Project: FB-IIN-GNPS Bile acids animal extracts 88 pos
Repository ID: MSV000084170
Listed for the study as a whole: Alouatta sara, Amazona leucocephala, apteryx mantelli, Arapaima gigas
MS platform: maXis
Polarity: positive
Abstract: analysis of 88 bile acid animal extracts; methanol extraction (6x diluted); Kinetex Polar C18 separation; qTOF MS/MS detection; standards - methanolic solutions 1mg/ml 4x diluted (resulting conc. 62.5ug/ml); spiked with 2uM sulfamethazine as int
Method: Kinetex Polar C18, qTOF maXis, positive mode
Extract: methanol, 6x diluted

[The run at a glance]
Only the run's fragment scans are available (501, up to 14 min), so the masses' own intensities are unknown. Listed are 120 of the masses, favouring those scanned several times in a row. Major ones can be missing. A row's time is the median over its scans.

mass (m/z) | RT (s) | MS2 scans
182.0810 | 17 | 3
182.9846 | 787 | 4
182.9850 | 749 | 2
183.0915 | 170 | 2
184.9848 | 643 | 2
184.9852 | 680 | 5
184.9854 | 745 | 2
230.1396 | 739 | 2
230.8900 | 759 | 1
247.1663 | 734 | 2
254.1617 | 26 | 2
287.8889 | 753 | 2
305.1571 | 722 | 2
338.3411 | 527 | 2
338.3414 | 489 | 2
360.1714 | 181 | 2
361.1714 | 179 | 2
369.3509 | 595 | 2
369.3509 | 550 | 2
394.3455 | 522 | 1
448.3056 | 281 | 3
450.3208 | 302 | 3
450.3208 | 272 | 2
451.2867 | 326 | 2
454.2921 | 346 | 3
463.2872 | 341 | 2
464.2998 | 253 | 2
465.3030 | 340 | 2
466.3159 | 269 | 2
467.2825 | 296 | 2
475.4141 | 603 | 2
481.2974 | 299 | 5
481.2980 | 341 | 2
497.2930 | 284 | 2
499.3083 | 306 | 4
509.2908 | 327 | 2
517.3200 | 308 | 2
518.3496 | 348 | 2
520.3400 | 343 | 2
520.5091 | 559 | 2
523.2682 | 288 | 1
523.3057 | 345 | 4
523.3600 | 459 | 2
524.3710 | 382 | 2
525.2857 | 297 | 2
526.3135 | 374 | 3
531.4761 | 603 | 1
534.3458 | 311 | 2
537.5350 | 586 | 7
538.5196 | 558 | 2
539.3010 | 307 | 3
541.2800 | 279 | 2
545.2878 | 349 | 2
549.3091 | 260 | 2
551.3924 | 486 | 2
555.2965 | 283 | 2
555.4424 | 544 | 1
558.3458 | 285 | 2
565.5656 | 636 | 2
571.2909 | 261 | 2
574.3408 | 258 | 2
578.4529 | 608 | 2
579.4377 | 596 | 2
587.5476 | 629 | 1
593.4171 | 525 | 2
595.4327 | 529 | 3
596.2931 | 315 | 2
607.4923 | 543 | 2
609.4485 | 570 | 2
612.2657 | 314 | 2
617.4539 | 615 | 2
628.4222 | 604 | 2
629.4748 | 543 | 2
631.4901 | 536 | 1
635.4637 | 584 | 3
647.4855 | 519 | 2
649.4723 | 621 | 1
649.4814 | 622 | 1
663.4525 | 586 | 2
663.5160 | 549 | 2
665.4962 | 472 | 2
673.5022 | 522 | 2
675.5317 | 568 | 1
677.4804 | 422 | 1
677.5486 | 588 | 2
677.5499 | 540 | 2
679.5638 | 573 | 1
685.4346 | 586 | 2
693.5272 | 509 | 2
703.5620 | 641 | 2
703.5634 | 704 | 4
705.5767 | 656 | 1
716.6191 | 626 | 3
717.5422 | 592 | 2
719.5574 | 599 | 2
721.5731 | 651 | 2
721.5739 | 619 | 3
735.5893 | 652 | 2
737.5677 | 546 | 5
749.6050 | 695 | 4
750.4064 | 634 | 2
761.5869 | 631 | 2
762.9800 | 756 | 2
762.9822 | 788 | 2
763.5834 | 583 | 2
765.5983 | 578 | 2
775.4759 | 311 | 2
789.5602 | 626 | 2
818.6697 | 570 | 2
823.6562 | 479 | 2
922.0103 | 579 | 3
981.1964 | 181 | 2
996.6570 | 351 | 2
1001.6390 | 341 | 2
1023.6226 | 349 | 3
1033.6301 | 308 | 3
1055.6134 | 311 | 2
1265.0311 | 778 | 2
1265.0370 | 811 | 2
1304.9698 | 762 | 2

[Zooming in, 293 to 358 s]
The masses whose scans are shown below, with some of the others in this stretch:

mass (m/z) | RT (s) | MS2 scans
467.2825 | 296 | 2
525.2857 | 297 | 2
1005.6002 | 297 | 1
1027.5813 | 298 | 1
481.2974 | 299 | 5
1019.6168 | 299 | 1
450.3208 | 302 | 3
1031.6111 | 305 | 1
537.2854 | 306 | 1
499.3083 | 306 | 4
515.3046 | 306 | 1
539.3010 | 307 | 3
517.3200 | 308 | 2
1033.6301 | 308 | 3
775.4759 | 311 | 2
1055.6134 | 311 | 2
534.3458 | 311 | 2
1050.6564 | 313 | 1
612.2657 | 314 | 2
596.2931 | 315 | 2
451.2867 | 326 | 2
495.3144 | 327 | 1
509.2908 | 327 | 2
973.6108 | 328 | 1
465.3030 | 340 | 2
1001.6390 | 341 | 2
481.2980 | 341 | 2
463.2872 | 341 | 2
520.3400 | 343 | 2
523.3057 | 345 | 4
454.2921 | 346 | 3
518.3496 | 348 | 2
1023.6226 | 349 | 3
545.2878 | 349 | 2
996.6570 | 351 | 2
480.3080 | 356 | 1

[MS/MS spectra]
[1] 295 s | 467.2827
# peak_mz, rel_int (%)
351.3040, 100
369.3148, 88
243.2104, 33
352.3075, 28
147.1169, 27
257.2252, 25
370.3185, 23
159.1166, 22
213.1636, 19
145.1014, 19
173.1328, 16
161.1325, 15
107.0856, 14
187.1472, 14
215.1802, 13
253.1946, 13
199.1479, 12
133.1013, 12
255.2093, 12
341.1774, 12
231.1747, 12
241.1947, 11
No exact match. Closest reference: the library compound, CC(CCCC(C)(O)COS(=O)(=O)O)C1CCC2C3C(O)CC4CC(O)CCC4(C)C3CC(O)C12C ([M+H-2H2O]+ 497.2931), shifted by -30.0106 (-CH2O). Ion formula C26H43O5S+. The link is tentative.
Fragment ions:
- 107.0856 C8H11+
- 133.1013 C10H13+
- 145.1014 C11H13+
- 147.1169 C11H15+
- 159.1166 C12H15+
- 161.1325 C12H17+
- 173.1328 C13H17+
- 187.1472 C14H19+
- 199.1479 C15H19+
- 213.1636 C16H21+
- 215.1802 C16H23+
- 241.1947 C18H25+
- 243.2104 C18H27+
- 253.1946 C19H25+
- 257.2252 C19H29+
- 369.3148 C26H41O+ loss of H2O4S

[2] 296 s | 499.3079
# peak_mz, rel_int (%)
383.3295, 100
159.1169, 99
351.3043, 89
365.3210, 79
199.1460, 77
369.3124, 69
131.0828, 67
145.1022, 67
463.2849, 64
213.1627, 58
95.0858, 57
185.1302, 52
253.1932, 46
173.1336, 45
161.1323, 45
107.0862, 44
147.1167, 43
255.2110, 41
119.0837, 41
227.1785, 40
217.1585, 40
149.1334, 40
Tentative composition C27H47O6S+. Another ion of the same compound would help confirm this.
Fragment ions:
- 95.0858 C7H11+
- 107.0862 C8H11+
- 147.1167 C11H15+
- 149.1334 C11H17+
- 159.1169 C12H15+
- 161.1323 C12H17+
- 217.1585 C15H21O+
- 227.1785 C17H23+
- 255.2110 C19H27+
- 351.3043 C26H39+

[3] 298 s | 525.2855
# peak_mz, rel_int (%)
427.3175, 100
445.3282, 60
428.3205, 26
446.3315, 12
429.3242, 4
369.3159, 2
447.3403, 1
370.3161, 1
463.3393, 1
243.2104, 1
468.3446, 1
C26H46NaO7S+; most likely C26H46O7S as [M+Na]+. No structure assigned. Class: Steroids and steroid derivatives.
Fragment ions:
- 427.3175 C26H44NaO3+ loss of H2O4S
- 445.3282 C26H46NaO4+ loss of SO3

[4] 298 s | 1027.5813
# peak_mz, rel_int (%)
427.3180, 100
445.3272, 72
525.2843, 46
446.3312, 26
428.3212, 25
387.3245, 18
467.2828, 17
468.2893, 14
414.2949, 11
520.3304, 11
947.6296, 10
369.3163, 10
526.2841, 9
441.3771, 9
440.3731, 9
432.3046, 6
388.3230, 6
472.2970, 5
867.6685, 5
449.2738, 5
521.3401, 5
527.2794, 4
Comes out with scan 3, and together they fit one molecule, C26H46O7S, as [M+Na]+ there and [2M+Na]+ here. The ion is then C52H92NaO14S2+.
Fragment ions:
- 369.3163 C26H41O+
- 427.3180 C26H44NaO3+
- 441.3771 C27H53O2S+
- 445.3272 C26H46NaO4+

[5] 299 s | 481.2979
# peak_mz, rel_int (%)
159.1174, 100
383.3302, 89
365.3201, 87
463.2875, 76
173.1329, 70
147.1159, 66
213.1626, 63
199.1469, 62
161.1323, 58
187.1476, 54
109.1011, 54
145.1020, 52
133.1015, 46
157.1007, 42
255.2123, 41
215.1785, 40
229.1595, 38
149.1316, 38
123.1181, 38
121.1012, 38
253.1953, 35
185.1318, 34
C27H45O5S+; most likely C27H48O7S as [M+H-2H2O]+. No structure assigned. Class: Steroids and steroid derivatives.
Chance of each structure for C27H48O7S [M+H-2H2O]+:
- CC(CCCC(C)C1CCC2C3C(O)CC4CC(O)CCC4(C)C3CC(O)C12C)COS(=O)(=O)O (in silico): 0.10
- none of these: 0.90
Fragment ions:
- 109.1011 C8H13+
- 121.1012 C9H13+
- 133.1015 C10H13+
- 145.1020 C11H13+
- 147.1159 C11H15+
- 149.1316 C11H17+
- 157.1007 C12H13+
- 159.1174 C12H15+
- 161.1323 C12H17+
- 173.1329 C13H17+
- 185.1318 C14H17+
- 187.1476 C14H19+
- 215.1785 C16H23+
- 229.1595 C16H21O+
- 253.1953 C19H25+
- 383.3302 C27H43O+ loss of H2O4S
- 463.2875 C27H43O4S+ loss of H2O

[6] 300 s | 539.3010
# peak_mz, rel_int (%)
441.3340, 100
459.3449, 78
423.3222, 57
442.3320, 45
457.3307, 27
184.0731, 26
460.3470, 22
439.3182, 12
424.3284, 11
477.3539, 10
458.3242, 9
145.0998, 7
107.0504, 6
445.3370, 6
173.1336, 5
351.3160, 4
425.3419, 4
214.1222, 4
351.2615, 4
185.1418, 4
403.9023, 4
C27H48NaO7S+; most likely C27H48O7S as [M+Na]+. No structure assigned. Class: Steroids and steroid derivatives.
Chance of each structure for C27H48O7S [M+Na]+:
- CC(C)C(CCC(C)C1CC(O)C2C3CC(O)C4CC(O)CCC4(C)C3CCC12C)OS(=O)(=O)O: 0.07
- CC(C)C(CCC(C)C1CCC2C3C(O)CC4CC(O)CCC4(C)C3CC(O)C12C)OS(=O)(=O)O (in silico): 0.03
- none of these: 0.90
Fragment ions:
- 441.3340 C27H46NaO3+ loss of H2O4S
- 457.3307 C27H46NaO4+ loss of H2O3S
- 459.3449 C27H48NaO4+ loss of SO3

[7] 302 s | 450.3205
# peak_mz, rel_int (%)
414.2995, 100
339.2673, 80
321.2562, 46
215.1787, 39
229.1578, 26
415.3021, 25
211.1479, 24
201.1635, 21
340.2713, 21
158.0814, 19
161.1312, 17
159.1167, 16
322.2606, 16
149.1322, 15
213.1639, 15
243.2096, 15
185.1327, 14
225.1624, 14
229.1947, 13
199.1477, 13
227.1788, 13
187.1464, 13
Likely Glycoursodeoxycholic acid, CC(CCC(=O)NCC(=O)O)C1CCC2C3C(O)CC4CC(O)CCC4(C)C3CCC12C (C26H43NO5, [M+H]+). Class: Steroids and steroid derivatives.
Chance of each structure for C26H43NO5 [M+H]+:
- Glycoursodeoxycholic acid, CC(CCC(=O)NCC(=O)O)C1CCC2C3C(O)CC4CC(O)CCC4(C)C3CCC12C: 0.82
- glycodeoxycholic acid, CC(CCC(=O)NCC(=O)O)C1CCC2C3CCC4CC(O)CCC4(C)C3CC(O)C12C: 0.03
- none of these: 0.15
Fragment ions:
- 149.1322 C11H17+
- 158.0814 C7H12NO3+
- 159.1167 C12H15+
- 185.1327 C14H17+
- 199.1477 C15H19+
- 201.1635 C15H21+
- 211.1479 C16H19+
- 213.1639 C16H21+
- 215.1787 C16H23+
- 227.1788 C17H23+
- 229.1578 C16H21O+
- 229.1947 C17H25+
- 243.2096 C18H27+
- 321.2562 C24H33+
- 339.2673 C24H35O+
- 414.2995 C26H40NO3+ loss of 2 H2O

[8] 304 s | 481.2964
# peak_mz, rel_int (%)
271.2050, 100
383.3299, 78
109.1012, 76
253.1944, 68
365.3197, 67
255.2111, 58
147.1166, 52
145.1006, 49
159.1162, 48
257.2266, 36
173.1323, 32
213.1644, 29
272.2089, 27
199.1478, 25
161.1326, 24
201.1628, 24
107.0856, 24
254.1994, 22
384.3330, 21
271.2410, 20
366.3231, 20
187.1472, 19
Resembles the [M+H-H2O]+ spectrum of CARP toxin (CC(CCCC(CO)COS(=O)(=O)O)C1CCC2C3C(O)CC4CC(O)CCC4(C)C3CC(O)C12C, m/z 515.3037); the precursor differs by -H2O2. Ion formula C27H45O5S+. The scaffold is a hypothesis.
Fragment ions:
- 107.0856 C8H11+
- 109.1012 C8H13+
- 145.1006 C11H13+
- 147.1166 C11H15+
- 159.1162 C12H15+
- 161.1326 C12H17+
- 173.1323 C13H17+
- 187.1472 C14H19+
- 199.1478 C15H19+
- 201.1628 C15H21+
- 213.1644 C16H21+
- 253.1944 C19H25+
- 255.2111 C19H27+
- 257.2266 C19H29+
- 271.2050 C19H27O+
- 271.2410 C20H31+
- 383.3299 C27H43O+ loss of H2O4S

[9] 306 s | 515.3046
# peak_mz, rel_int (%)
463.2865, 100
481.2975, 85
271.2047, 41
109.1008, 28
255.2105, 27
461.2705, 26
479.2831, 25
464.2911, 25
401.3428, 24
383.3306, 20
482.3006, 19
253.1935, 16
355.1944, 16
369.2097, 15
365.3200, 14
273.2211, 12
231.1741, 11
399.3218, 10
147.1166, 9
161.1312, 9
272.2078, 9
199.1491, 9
Composition C27H47O7S+; not identified further. Another ion of the same compound would help confirm this.

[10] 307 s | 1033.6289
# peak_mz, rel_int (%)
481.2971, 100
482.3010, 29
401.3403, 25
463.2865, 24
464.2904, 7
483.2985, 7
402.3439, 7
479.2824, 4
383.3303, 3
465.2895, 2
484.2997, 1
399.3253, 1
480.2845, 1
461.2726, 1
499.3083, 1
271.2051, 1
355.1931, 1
Tentative composition C54H97O14S2+. Class: Steroids and steroid derivatives.
Fragment ions:
- 401.3403 C27H45O2+
- 463.2865 C27H43O4S+
- 479.2824 C27H43O5S+
- 483.2985 C23H47O8S+

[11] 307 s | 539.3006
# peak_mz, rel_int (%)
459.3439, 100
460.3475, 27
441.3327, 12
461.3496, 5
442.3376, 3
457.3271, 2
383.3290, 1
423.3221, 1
C27H48NaO7S+; most likely C27H48O7S as [M+Na]+. No structure assigned. Class: Steroids and steroid derivatives.
Fragment ions:
- 441.3327 C27H46NaO3+ loss of H2O4S
- 459.3439 C27H48NaO4+ loss of SO3

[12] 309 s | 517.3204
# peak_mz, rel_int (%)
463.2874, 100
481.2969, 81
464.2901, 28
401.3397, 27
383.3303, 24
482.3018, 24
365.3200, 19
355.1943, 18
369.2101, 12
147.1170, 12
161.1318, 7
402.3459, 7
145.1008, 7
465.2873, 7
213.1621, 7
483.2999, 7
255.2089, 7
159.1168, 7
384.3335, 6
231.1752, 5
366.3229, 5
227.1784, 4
Comes out with scan 6, and together they fit one molecule, C27H48O7S, as [M+Na]+ there and [M+H]+ here. That would make the ion C27H49O7S+.
Chance of each structure for C27H48O7S [M+H]+:
- CC(CCCC(C)C1CCC2C3C(O)CC4CC(O)CCC4(C)C3CC(O)C12C)COS(=O)(=O)O (in silico): 0.11
- none of these: 0.89
Fragment ions:
- 145.1008 C11H13+
- 147.1170 C11H15+
- 159.1168 C12H15+
- 161.1318 C12H17+
- 227.1784 C17H23+
- 231.1752 C16H23O+
- 355.1943 C19H31O4S+ loss of C8H18O3
- 369.2101 C20H33O4S+ loss of C7H16O3
- 463.2874 C27H43O4S+ loss of 3 H2O
- 465.2873 C23H45O7S+ loss of C4H4
- 481.2969 C27H45O5S+ loss of 2 H2O

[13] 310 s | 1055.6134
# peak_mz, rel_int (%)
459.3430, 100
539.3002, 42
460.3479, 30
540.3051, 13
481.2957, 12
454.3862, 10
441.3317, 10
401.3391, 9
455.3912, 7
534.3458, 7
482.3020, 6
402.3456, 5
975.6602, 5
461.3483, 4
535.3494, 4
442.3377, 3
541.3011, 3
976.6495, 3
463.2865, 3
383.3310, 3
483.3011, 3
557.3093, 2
Appears at about the same time as scan 6, and together they fit one molecule, C27H48O7S, as [M+Na]+ there and [2M+Na]+ here. So this ion is probably C54H96NaO14S2+.
Fragment ions:
- 401.3391 C25H46NaO2+
- 455.3912 C28H55O2S+
- 459.3430 C27H48NaO4+
- 975.6602 C54H96NaO11S+ loss of SO3

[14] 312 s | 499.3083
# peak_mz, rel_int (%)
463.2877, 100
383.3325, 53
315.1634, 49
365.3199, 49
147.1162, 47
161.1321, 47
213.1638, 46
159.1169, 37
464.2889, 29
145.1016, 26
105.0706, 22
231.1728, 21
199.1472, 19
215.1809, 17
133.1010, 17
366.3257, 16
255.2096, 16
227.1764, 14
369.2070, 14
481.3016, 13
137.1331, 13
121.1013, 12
Composition C27H47O6S+; not identified further. Class: Steroids and steroid derivatives.
Fragment ions:
- 105.0706 C8H9+
- 121.1013 C9H13+
- 133.1010 C10H13+
- 137.1331 C10H17+
- 145.1016 C11H13+
- 147.1162 C11H15+
- 159.1169 C12H15+
- 161.1321 C12H17+
- 199.1472 C15H19+
- 213.1638 C16H21+
- 255.2096 C19H27+
- 315.1634 C16H27O4S+ loss of C11H20O2
- 383.3325 C24H47OS+ loss of C3O5
- 463.2877 C27H43O4S+ loss of 2 H2O

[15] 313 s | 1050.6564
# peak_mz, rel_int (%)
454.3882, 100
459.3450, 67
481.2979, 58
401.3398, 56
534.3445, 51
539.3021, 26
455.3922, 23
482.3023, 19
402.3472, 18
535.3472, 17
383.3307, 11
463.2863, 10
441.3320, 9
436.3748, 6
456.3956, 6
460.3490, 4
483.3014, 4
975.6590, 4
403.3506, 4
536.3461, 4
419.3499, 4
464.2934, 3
C54H100NO14S2+; most likely C27H48O7S as [2M+NH4]+. No structure assigned. Class: Steroids and steroid derivatives. Another ion of the same compound would help confirm this.
Fragment ions:
- 383.3307 C27H43O+
- 401.3398 C27H45O2+
- 454.3882 C27H52NO4+
- 459.3450 C29H47O4+
- 463.2863 C27H43O4S+
- 481.2979 C27H45O5S+
- 975.6590 C53H99O11S2+ loss of CHNO3

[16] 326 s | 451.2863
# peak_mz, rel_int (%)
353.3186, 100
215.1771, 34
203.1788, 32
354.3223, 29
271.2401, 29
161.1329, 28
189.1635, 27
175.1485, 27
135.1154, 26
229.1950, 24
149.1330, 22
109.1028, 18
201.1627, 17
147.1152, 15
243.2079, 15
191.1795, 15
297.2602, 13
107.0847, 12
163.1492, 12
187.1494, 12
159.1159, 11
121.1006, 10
Small ions: 161.1329 C12H17+, 149.1330 C11H17+, 121.1006 C9H13+.

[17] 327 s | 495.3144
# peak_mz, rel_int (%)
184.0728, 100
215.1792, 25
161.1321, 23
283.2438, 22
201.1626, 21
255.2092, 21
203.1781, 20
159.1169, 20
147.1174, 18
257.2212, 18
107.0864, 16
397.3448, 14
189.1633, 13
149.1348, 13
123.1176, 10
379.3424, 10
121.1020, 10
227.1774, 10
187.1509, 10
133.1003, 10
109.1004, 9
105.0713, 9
Small ions: 161.1321 C12H17+, 159.1169 C12H15+, 147.1174 C11H15+, 109.1004 C8H13+.

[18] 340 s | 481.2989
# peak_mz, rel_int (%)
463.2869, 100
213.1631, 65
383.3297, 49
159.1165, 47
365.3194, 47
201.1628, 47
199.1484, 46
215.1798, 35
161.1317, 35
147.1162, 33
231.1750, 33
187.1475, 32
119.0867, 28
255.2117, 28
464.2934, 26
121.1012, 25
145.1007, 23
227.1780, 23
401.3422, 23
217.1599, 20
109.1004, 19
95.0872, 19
C27H45O5S+; most likely C27H48O7S as [M+H-2H2O]+. No structure assigned. Class: Steroids and steroid derivatives.
Chance of each structure for C27H48O7S [M+H-2H2O]+:
- CC(CCCC(C)C1CCC2C3C(O)CC4CC(O)CCC4(C)C3CC(O)C12C)COS(=O)(=O)O (in silico): 0.10
- none of these: 0.90
Fragment ions:
- 109.1004 C8H13+
- 121.1012 C9H13+
- 145.1007 C11H13+
- 147.1162 C11H15+
- 159.1165 C12H15+
- 161.1317 C12H17+
- 187.1475 C14H19+
- 199.1484 C15H19+
- 201.1628 C15H21+
- 213.1631 C16H21+
- 215.1798 C16H23+
- 231.1750 C16H23O+
- 255.2117 C19H27+
- 383.3297 C27H43O+ loss of H2O4S
- 401.3422 C27H45O2+ loss of SO3
- 463.2869 C27H43O4S+ loss of H2O
- 464.2934 C27H44O4S+•

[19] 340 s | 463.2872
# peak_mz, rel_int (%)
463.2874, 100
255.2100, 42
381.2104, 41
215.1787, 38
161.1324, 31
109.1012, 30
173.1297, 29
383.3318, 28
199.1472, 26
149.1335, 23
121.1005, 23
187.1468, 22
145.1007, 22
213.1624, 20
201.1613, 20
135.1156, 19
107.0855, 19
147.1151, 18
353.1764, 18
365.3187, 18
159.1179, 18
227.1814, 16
Tentative composition C27H43O4S+.
Chance of each structure for C27H46O6S [M+H-2H2O]+:
- CC(CC=CC(C)C1CCC2C3C(O)CC4CC(O)CCC4(C)C3CCC12C)COS(=O)(=O)O (in silico): 0.11
- none of these: 0.89
Fragment ions:
- 107.0855 C8H11+
- 109.1012 C8H13+
- 121.1005 C9H13+
- 145.1007 C11H13+
- 161.1324 C12H17+
- 199.1472 C15H19+
- 215.1787 C16H23+
- 255.2100 C19H27+
- 365.3187 C27H41+ loss of H2O4S
- 381.2104 C21H33O4S+ loss of C6H10
- 383.3318 C27H43O+ loss of SO3
- 463.2874 C27H43O4S+ precursor

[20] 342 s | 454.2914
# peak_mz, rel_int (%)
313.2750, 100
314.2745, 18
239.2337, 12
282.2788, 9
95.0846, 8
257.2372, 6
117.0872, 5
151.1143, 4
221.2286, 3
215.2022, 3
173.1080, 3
lysophosphatidylethanolamine; LPE 16:0; C21H44NO7P; [M+H]+.
Fragment ions:
- 95.0846 C7H11+
- 282.2788 C18H36NO+ loss of C3H9O6P
- 313.2750 C19H37O3+ loss of C2H8NO4P

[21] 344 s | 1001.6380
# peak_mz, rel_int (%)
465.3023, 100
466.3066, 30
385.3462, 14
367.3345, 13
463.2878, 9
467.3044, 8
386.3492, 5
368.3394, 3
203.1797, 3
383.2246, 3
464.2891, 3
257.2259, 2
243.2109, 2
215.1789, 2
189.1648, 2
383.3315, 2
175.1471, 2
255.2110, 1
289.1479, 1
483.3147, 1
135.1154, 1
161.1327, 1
Tentative composition C54H97O12S2+. Class: Steroids and steroid derivatives.
Chance of each structure for C27H48O6S [2M+H]+:
- CC(C)C(CCC(C)C1CCC2C3C(O)CC4CC(O)CCC4(C)C3CCC12C)OS(=O)(=O)O: 0.10
- CC(CCCC(C)C1CCC2C3C(O)CC4CC(O)CCC4(C)C3CCC12C)COS(=O)(=O)O (in silico): 0.07
- none of these: 0.83
Fragment ions:
- 367.3345 C27H43+
- 385.3462 C27H45O+
- 463.2878 C27H43O4S+
- 465.3023 C27H45O4S+

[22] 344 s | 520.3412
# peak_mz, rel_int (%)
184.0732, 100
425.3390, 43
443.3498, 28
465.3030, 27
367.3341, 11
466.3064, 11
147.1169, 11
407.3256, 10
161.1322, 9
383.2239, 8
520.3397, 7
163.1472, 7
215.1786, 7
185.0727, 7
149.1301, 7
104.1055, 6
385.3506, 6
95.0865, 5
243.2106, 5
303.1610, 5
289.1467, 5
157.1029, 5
Lipid: LPC 18:2 (C26H50NO7P, [M+H]+).
Fragment ions:
- 95.0865 C7H11+
- 147.1169 C11H15+
- 161.1322 C12H17+
- 163.1472 C12H19+
- 184.0732 C5H15NO4P+
- 215.1786 C16H23+
- 243.2106 C18H27+
- 520.3397 C26H51NO7P+ precursor

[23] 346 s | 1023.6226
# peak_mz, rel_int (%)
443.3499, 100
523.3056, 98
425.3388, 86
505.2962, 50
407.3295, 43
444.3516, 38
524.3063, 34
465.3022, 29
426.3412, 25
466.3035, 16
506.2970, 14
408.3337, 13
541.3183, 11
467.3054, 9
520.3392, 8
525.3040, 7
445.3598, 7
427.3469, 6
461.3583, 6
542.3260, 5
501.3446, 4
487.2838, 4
C54H96NaO12S2+; most likely C27H48O6S as [2M+Na]+. No structure assigned. Class: Steroids and steroid derivatives. Another ion of the same compound would help confirm this.
Fragment ions:
- 425.3388 C27H46NaO2+
- 461.3583 C27H50NaO4+
- 466.3035 C28H43NaO4+•
- 501.3446 C28H53O3S2+

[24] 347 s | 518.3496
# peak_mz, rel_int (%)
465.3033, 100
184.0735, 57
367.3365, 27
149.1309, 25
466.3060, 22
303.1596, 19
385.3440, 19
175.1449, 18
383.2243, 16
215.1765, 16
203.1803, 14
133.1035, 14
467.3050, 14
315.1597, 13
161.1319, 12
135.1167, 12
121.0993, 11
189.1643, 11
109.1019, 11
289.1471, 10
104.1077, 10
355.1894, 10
Elutes with scan 23, and the two masses fit one molecule, C27H48O6S, as [2M+Na]+ there and [M+NH4]+ here. Without that clue: Small ions: 161.1319 C12H17+, 135.1167 C10H15+, 109.1019 C8H13+, 104.1077 C5H14NO+.

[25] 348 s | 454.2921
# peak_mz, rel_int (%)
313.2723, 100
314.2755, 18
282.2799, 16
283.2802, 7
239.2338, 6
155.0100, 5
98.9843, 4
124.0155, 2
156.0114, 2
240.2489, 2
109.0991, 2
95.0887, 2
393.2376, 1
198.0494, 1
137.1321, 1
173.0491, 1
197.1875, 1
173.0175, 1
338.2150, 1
[M+H]+ of LPE 16:0, C21H44NO7P (rule-based lipid annotation). Branching and the place of the chain on the backbone are not determined.
Fragment ions:
- 98.9843 H4O4P+
- 155.0100 C3H8O5P+
- 282.2799 C18H36NO+ loss of C3H9O6P
- 313.2723 C19H37O3+ loss of C2H8NO4P

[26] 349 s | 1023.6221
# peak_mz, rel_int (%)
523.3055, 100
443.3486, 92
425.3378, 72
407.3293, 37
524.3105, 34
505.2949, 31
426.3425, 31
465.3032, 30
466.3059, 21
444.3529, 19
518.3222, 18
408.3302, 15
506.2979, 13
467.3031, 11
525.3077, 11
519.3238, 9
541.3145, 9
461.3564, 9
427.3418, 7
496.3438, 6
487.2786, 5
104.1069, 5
C54H96NaO12S2+; most likely C27H48O6S as [2M+Na]+. No structure assigned. Class: Steroids and steroid derivatives. Another ion of the same compound would help confirm this.
Fragment ions:
- 425.3378 C27H46NaO2+
- 443.3486 C27H48NaO3+
- 465.3032 C27H45O4S+

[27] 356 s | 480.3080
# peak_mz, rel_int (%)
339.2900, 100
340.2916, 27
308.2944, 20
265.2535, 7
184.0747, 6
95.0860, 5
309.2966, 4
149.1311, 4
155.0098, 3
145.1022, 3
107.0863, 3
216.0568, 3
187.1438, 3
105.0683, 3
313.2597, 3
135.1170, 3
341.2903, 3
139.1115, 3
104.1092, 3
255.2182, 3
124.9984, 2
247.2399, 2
Composition C23H47NO7P+; not identified further. Class: Glycerophospholipids. A better scan would help confirm this.
Fragment ions:
- 95.0860 C7H11+
- 184.0747 C12H10NO+
- 265.2535 C18H33O+
- 308.2944 C20H38NO+ loss of C3H9O6P
- 339.2900 C21H39O3+ loss of C2H8NO4P

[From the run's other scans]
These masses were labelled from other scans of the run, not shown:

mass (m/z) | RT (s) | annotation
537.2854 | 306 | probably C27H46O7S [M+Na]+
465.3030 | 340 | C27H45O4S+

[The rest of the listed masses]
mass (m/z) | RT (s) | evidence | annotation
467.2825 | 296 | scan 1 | C26H43O5S+
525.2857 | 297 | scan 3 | probably C26H46O7S [M+Na]+
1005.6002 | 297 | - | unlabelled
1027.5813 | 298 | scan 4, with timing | probably [2M+Na]+ of the molecule that gives 525.2857 (C26H46O7S)
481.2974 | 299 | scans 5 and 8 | probably C27H48O7S [M+H-2H2O]+
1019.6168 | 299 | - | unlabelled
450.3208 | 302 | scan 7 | likely Glycoursodeoxycholic acid, C26H43NO5 [M+H]+
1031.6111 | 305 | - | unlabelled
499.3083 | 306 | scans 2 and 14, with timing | probably [M+H-H2O]+ of the molecule that gives 517.3200 (C27H48O7S)
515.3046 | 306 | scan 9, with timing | probably [M+H]+ of the molecule that gives 537.2854 (C27H46O7S)
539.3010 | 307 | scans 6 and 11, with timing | probably [M+Na]+ of the molecule that gives 517.3200 (C27H48O7S)
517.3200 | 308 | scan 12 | probably C27H48O7S [M+H]+
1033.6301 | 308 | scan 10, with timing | probably [2M+H]+ of the molecule that gives 517.3200 (C27H48O7S)
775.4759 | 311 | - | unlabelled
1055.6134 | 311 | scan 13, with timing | probably [2M+Na]+ of the molecule that gives 517.3200 (C27H48O7S)
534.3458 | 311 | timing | probably [M+NH4]+ of the molecule that gives 517.3200 (C27H48O7S)
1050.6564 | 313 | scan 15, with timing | probably [2M+NH4]+ of the molecule that gives 517.3200 (C27H48O7S)
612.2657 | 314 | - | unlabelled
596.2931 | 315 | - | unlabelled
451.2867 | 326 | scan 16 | unlabelled
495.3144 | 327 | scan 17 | unlabelled
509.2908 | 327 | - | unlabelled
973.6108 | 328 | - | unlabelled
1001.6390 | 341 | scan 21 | tentatively C54H97O12S2+
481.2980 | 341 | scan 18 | probably C27H48O7S [M+H-2H2O]+
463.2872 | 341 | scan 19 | tentatively C27H43O4S+
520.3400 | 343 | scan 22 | LPC 18:2, C26H50NO7P [M+H]+
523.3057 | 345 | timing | probably [M+Na]+ of the molecule that gives 1023.6226 (C27H48O6S)
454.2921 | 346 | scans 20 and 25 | LPE 16:0, C21H44NO7P [M+H]+
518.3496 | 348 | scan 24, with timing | probably [M+NH4]+ of the molecule that gives 1023.6226 (C27H48O6S)
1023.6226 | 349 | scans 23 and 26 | probably C27H48O6S [2M+Na]+
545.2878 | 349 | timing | probably [M+2Na-H]+ of the molecule that gives 1023.6226 (C27H48O6S)
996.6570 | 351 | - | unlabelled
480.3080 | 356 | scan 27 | probably C23H47NO7P+

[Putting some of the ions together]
- At 297 s, 2 masses probably come from one molecule, C26H46O7S: 525.2857 [M+Na]+ and 1027.5813 [2M+Na]+.
- At 306 s, 2 masses probably come from one molecule, C27H46O7S: 537.2854 [M+Na]+ and 515.3046 [M+H]+.
- At 308 s, 7 masses probably come from one molecule, C27H48O7S: 517.3200 [M+H]+, 539.3010 [M+Na]+, 534.3458 [M+NH4]+, 499.3083 [M+H-H2O]+, 1033.6301 [2M+H]+, 1055.6134 [2M+Na]+ and 1050.6564 [2M+NH4]+.
- At 349 s, 4 masses probably come from one molecule, C27H48O6S: 1023.6226 [2M+Na]+, 523.3057 [M+Na]+, 518.3496 [M+NH4]+ and 545.2878 [M+2Na-H]+.